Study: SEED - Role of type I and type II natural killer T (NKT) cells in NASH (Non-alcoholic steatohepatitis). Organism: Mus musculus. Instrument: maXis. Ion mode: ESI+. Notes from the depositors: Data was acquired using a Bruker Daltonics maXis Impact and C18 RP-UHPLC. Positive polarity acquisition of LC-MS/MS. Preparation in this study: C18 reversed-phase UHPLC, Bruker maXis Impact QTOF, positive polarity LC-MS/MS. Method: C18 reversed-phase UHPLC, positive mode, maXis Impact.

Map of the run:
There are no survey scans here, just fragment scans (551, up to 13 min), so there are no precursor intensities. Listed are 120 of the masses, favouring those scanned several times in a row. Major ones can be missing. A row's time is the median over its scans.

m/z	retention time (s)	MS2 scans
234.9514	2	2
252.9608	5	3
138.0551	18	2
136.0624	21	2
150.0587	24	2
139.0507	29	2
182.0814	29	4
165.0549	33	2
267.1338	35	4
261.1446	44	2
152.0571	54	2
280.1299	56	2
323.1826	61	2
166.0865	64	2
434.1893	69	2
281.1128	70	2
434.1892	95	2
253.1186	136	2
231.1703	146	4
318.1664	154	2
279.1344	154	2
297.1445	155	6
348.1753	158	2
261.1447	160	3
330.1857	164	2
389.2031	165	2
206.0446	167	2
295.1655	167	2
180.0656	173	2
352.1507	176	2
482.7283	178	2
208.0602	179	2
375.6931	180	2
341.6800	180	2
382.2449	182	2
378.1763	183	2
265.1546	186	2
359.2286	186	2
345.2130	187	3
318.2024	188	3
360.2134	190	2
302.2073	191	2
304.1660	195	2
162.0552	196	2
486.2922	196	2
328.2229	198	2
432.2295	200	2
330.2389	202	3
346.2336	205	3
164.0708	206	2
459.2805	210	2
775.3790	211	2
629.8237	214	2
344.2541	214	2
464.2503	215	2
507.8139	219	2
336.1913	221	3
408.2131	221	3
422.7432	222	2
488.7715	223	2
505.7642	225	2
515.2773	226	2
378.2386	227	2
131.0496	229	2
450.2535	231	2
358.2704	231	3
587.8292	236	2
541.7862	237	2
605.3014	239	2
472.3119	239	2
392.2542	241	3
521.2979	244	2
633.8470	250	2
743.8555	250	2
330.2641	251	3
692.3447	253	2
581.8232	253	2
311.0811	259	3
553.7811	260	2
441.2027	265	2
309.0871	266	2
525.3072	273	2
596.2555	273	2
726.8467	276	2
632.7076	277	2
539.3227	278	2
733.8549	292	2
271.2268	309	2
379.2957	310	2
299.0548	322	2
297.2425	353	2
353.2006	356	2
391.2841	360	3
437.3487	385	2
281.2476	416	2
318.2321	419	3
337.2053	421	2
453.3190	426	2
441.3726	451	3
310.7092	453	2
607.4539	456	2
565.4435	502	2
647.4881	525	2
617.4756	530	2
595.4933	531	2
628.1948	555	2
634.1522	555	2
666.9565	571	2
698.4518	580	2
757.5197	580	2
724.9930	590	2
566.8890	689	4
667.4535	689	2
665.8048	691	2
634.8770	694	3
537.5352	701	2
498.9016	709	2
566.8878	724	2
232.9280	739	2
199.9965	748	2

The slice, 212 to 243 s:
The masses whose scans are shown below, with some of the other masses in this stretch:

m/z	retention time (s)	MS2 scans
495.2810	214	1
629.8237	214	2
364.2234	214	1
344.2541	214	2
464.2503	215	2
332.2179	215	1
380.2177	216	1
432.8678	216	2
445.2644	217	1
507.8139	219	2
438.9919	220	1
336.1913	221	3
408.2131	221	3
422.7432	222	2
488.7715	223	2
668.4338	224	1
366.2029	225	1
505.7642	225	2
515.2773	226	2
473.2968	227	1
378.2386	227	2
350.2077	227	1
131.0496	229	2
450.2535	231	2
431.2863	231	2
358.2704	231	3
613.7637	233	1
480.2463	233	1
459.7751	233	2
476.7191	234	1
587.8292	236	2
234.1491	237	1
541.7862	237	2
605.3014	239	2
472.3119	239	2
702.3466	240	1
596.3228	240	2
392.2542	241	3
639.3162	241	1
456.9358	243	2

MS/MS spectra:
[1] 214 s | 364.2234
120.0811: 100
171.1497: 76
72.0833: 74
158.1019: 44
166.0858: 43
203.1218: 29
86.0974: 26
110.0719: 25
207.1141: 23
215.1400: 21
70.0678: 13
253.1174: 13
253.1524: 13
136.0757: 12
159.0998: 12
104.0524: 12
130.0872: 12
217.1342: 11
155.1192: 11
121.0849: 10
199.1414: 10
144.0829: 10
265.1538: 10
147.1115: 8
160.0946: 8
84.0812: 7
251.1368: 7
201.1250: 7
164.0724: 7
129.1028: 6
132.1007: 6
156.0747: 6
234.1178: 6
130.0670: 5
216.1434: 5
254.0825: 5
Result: Likely formula C19H29N3O4 ([M+H]+, ion C19H30N3O4+). Likely class: Polypeptides.
Peaks: 84.0812 C5H10N+; 86.0974 C5H12N+; 110.0719 C5H8N3+; 129.1028 C6H13N2O+; 130.0872 C6H12NO2+; 136.0757 C8H10NO+; 155.1192 C8H15N2O+; 171.1497 C9H19N2O+ (loss of C10H11NO3); 201.1250 C9H17N2O3+ (loss of C10H13NO); 207.1141 C11H15N2O2+ (loss of C8H15NO2); 215.1400 C10H19N2O3+ (loss of C9H11NO); 217.1342 C13H17N2O+ (loss of C6H13NO3)

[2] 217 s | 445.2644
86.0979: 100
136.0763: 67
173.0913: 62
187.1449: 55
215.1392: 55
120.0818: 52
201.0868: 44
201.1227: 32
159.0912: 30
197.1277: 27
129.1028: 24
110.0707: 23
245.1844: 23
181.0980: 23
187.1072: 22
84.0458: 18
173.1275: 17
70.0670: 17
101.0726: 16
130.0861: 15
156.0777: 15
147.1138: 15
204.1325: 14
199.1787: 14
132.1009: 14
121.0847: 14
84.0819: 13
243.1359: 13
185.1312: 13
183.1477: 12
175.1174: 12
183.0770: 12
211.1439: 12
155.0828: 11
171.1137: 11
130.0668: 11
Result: Ion formula probably C20H37N4O7+. A better scan would help confirm this.

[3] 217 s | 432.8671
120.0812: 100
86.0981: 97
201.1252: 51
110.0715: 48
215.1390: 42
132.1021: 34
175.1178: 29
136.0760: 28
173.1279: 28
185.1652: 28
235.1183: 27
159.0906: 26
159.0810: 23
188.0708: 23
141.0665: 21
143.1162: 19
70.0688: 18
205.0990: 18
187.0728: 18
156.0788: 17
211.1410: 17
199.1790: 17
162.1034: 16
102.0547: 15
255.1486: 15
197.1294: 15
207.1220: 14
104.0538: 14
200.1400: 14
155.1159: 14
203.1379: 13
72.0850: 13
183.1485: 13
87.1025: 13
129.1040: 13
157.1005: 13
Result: Small ions: 162.1034 C9H12N3+, 141.0665 C6H9N2O2+, 136.0760 C8H10NO+, 110.0715 C5H8N3+, 102.0547 C4H8NO2+. Commonly read as 136.0760 (tyrosine immonium), 110.0715 (histidine immonium), though other structures fit. No formula scored well. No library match.

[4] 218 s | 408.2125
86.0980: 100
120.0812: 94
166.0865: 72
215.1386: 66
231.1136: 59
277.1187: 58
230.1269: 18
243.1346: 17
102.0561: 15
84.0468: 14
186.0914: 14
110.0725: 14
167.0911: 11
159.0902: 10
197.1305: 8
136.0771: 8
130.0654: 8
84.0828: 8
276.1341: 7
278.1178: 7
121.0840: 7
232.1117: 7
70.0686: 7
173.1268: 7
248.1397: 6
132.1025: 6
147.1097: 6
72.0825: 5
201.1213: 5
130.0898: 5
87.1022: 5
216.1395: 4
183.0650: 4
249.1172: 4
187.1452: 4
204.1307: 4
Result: Composition C20H30N3O6+; not identified further.
Peaks: 102.0561 C4H8NO2+; 110.0725 C5H8N3+; 130.0654 C9H8N+; 132.1025 C6H14NO2+; 136.0771 C8H10NO+; 166.0865 C9H12NO2+; 183.0650 C9H11O4+; 186.0914 C12H12NO+; 187.1452 C9H19N2O2+; 231.1136 C13H15N2O2+ (loss of C7H15NO4); 243.1346 C11H19N2O4+ (loss of C9H11NO2); 248.1397 C13H18N3O2+ (loss of C7H12O4); 277.1187 C14H17N2O4+ (loss of C6H13NO2); 278.1178 C18H16NO2+

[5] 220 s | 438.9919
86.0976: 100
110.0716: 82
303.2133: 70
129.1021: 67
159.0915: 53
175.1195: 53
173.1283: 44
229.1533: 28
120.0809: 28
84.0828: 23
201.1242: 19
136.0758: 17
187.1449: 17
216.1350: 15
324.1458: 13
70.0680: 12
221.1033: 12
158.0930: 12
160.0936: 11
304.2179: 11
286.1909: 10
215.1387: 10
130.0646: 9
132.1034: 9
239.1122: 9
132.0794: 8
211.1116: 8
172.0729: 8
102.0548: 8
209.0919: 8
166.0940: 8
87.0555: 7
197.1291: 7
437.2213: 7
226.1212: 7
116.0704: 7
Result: Small ions: 158.0930 C6H12N3O2+, 110.0716 C5H8N3+, 102.0548 C4H8NO2+, 87.0555 C3H7N2O+. Commonly read as 110.0716 (histidine immonium), though other structures fit. No formula scored well. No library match.

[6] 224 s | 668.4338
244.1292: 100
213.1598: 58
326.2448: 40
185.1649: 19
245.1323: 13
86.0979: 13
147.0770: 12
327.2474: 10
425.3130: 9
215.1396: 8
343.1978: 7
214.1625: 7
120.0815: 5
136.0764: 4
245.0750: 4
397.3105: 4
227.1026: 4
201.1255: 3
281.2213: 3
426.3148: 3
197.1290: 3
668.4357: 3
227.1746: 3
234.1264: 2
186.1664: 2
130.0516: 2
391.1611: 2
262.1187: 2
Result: Likely formula C32H57N7O8 ([M+H]+, ion C32H58N7O8+).
Peaks: 136.0764 C8H10NO+; 147.0770 C5H11N2O3+; 185.1649 C10H21N2O+; 213.1598 C11H21N2O2+; 215.1396 C10H19N2O3+; 326.2448 C17H32N3O3+; 668.4357 C32H58N7O8+ (precursor)

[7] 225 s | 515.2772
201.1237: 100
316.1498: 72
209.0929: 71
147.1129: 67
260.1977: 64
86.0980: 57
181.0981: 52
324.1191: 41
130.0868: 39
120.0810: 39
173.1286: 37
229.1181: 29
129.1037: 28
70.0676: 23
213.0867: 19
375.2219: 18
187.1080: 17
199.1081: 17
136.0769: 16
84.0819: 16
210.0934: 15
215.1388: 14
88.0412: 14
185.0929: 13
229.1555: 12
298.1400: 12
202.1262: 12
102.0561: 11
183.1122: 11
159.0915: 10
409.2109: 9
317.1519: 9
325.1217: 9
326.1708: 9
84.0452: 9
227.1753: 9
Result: Small ions: 147.1129 C6H15N2O2+, 136.0769 C8H10NO+, 130.0868 C6H12NO2+, 84.0452 C4H6NO+. Commonly read as 136.0769 (tyrosine immonium), though other structures fit. No formula scored well. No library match.

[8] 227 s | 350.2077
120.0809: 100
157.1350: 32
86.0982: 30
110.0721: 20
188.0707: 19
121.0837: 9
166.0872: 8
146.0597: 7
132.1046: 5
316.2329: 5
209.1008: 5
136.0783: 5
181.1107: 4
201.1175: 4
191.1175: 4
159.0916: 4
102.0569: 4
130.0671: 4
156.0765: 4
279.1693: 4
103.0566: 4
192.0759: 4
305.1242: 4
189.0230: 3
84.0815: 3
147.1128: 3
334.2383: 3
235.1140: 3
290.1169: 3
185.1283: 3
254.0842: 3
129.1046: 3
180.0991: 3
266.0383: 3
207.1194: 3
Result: Tentatively Ala-Leu-Phe, CC(C)CC(NC(=O)C(C)N)C(=O)NC(Cc1ccccc1)C(=O)O or a related isomer (C18H27N3O4, [M+H]+).
Peaks: 110.0721 C5H8N3+; 146.0597 C9H8NO+; 157.1350 C8H17N2O+ (loss of C10H11NO3); 159.0916 C10H11N2+ (loss of C8H17NO4); 166.0872 C9H12NO2+ (loss of C9H16N2O2); 188.0707 C11H10NO2+ (loss of C7H18N2O2)
Ranked candidates for C18H27N3O4 [M+H]+: Ala-Leu-Phe, CC(C)CC(NC(=O)C(C)N)C(=O)NC(Cc1ccccc1)C(=O)O (0.06); Ala-Ile-Phe, CCC(C)C(NC(=O)C(C)N)C(=O)NC(Cc1ccccc1)C(=O)O (0.05); Ala-Phe-Leu, CC(C)CC(NC(=O)C(Cc1ccccc1)NC(=O)C(C)N)C(=O)O (0.05); Leu-Ala-Phe, CC(C)CC(N)C(=O)NC(C)C(=O)NC(Cc1ccccc1)C(=O)O (0.04); none of these (0.80)

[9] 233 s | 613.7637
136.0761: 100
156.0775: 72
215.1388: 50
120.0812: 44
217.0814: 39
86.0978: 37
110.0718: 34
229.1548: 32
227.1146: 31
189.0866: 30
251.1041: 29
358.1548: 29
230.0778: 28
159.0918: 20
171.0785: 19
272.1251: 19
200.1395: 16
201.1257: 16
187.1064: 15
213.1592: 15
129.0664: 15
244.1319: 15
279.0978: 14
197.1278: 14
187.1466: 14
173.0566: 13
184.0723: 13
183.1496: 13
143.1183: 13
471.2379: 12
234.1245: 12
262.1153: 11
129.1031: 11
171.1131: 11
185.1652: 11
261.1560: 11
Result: Small ions: 173.0566 C6H9N2O4+, 159.0918 C10H11N2+, 156.0775 C6H10N3O2+, 143.1183 C7H15N2O+, 136.0761 C8H10NO+, 129.1031 C6H13N2O+, 129.0664 C5H9N2O2+, 110.0718 C5H8N3+. Commonly read as 159.0918 (tryptophan immonium), 136.0761 (tyrosine immonium), 110.0718 (histidine immonium), though other structures fit. No formula scored well. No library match.

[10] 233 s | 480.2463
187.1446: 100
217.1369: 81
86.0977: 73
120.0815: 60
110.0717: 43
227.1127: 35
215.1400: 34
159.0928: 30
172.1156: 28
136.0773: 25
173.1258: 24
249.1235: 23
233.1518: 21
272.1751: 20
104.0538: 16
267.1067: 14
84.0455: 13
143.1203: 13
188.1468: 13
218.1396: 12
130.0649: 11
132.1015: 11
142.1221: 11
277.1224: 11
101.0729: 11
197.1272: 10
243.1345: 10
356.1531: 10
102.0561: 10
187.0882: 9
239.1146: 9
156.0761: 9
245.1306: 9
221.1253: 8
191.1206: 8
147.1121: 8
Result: Small ions: 159.0928 C10H11N2+, 110.0717 C5H8N3+. Commonly read as 159.0928 (tryptophan immonium), 110.0717 (histidine immonium), though other structures fit. No formula scored well. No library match.

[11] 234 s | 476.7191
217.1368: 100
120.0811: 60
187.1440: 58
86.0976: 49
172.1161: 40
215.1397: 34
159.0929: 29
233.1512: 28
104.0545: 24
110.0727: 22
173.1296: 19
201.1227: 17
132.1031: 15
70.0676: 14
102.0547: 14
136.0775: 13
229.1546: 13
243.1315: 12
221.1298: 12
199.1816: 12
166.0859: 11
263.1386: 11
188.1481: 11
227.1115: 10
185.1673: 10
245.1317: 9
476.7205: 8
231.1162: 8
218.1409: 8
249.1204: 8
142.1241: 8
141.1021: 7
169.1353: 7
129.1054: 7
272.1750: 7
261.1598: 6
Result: Small ions: 173.1296 C8H17N2O2+, 159.0929 C10H11N2+, 132.1031 C6H14NO2+, 102.0547 C4H8NO2+. Commonly read as 159.0929 (tryptophan immonium), though other structures fit. No formula scored well. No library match.

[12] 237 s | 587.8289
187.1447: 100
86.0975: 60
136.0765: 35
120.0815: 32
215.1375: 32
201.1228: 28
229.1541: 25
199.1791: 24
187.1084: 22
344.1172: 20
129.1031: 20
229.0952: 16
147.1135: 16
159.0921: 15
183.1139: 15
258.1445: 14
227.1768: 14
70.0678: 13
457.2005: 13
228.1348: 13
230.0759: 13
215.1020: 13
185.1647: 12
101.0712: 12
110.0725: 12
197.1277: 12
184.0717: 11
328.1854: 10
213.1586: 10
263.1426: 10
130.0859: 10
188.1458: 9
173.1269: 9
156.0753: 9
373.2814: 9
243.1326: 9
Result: Small ions: 159.0921 C10H11N2+, 147.1135 C6H15N2O2+, 136.0765 C8H10NO+, 129.1031 C6H13N2O+, 101.0712 C4H9N2O+. Commonly read as 159.0921 (tryptophan immonium), 136.0765 (tyrosine immonium), though other structures fit. No formula scored well. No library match.

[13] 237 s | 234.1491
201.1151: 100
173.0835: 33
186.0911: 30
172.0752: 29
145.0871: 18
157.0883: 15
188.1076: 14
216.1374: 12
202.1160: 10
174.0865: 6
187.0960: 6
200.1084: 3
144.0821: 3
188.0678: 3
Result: Ion formula probably C14H20NO2+. Another ion of the same compound would help confirm this.
Peaks: 157.0883 C11H11N+•; 173.0835 C11H11NO+•; 186.0911 C12H12NO+; 188.1076 C12H14NO+ (loss of C2H6O); 201.1151 C13H15NO+•

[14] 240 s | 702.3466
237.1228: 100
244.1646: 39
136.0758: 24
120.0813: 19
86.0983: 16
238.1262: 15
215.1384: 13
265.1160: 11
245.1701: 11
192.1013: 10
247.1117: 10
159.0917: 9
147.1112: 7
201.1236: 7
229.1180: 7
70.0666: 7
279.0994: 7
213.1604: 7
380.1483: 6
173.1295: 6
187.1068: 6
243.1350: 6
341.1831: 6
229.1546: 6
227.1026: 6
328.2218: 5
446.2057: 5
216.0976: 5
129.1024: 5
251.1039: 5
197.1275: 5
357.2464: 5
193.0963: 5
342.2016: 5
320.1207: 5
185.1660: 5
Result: Small ions: 173.1295 C8H17N2O2+, 159.0917 C10H11N2+. Candidate ion formulas, none certain: C39H46F2N5O5+, score 0.49. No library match.

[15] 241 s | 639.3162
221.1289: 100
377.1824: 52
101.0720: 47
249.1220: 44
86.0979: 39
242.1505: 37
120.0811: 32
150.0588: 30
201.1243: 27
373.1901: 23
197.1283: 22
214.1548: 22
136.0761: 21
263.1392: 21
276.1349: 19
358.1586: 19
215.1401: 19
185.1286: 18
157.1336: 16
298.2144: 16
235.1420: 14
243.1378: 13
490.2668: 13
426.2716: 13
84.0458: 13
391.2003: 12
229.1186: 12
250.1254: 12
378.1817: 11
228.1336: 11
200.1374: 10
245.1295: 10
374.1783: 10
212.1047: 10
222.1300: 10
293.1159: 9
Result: Small ions: 136.0761 C8H10NO+, 101.0720 C4H9N2O+. Commonly read as 136.0761 (tyrosine immonium), though other structures fit. No formula scored well. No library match.

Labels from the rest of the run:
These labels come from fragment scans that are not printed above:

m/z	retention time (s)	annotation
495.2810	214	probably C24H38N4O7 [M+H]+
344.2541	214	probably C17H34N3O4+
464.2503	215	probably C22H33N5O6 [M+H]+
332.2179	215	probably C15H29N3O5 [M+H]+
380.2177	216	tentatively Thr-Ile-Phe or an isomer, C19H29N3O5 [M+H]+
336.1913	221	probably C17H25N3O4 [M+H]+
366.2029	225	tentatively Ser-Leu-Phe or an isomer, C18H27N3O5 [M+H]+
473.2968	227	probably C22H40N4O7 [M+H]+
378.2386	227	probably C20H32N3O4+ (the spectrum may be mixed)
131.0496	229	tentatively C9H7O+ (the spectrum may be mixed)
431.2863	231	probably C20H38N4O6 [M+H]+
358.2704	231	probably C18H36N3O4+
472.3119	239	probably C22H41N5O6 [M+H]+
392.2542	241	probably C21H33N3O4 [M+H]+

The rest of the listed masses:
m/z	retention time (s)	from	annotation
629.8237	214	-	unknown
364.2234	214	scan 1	probably C19H29N3O4 [M+H]+
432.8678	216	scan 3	unknown
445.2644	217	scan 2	tentatively C20H37N4O7+
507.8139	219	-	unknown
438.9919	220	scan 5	unknown
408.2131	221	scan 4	C20H30N3O6+
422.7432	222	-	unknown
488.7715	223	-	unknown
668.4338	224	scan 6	probably C32H57N7O8 [M+H]+
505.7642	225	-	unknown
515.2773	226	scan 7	unknown
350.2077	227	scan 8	tentatively Ala-Leu-Phe or an isomer, C18H27N3O4 [M+H]+
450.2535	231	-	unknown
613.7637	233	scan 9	unknown
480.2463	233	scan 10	unknown
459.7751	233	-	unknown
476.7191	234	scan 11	unknown
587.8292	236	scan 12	unknown
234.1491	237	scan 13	tentatively C14H20NO2+
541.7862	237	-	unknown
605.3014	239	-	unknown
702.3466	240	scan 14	unknown
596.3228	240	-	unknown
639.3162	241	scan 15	unknown
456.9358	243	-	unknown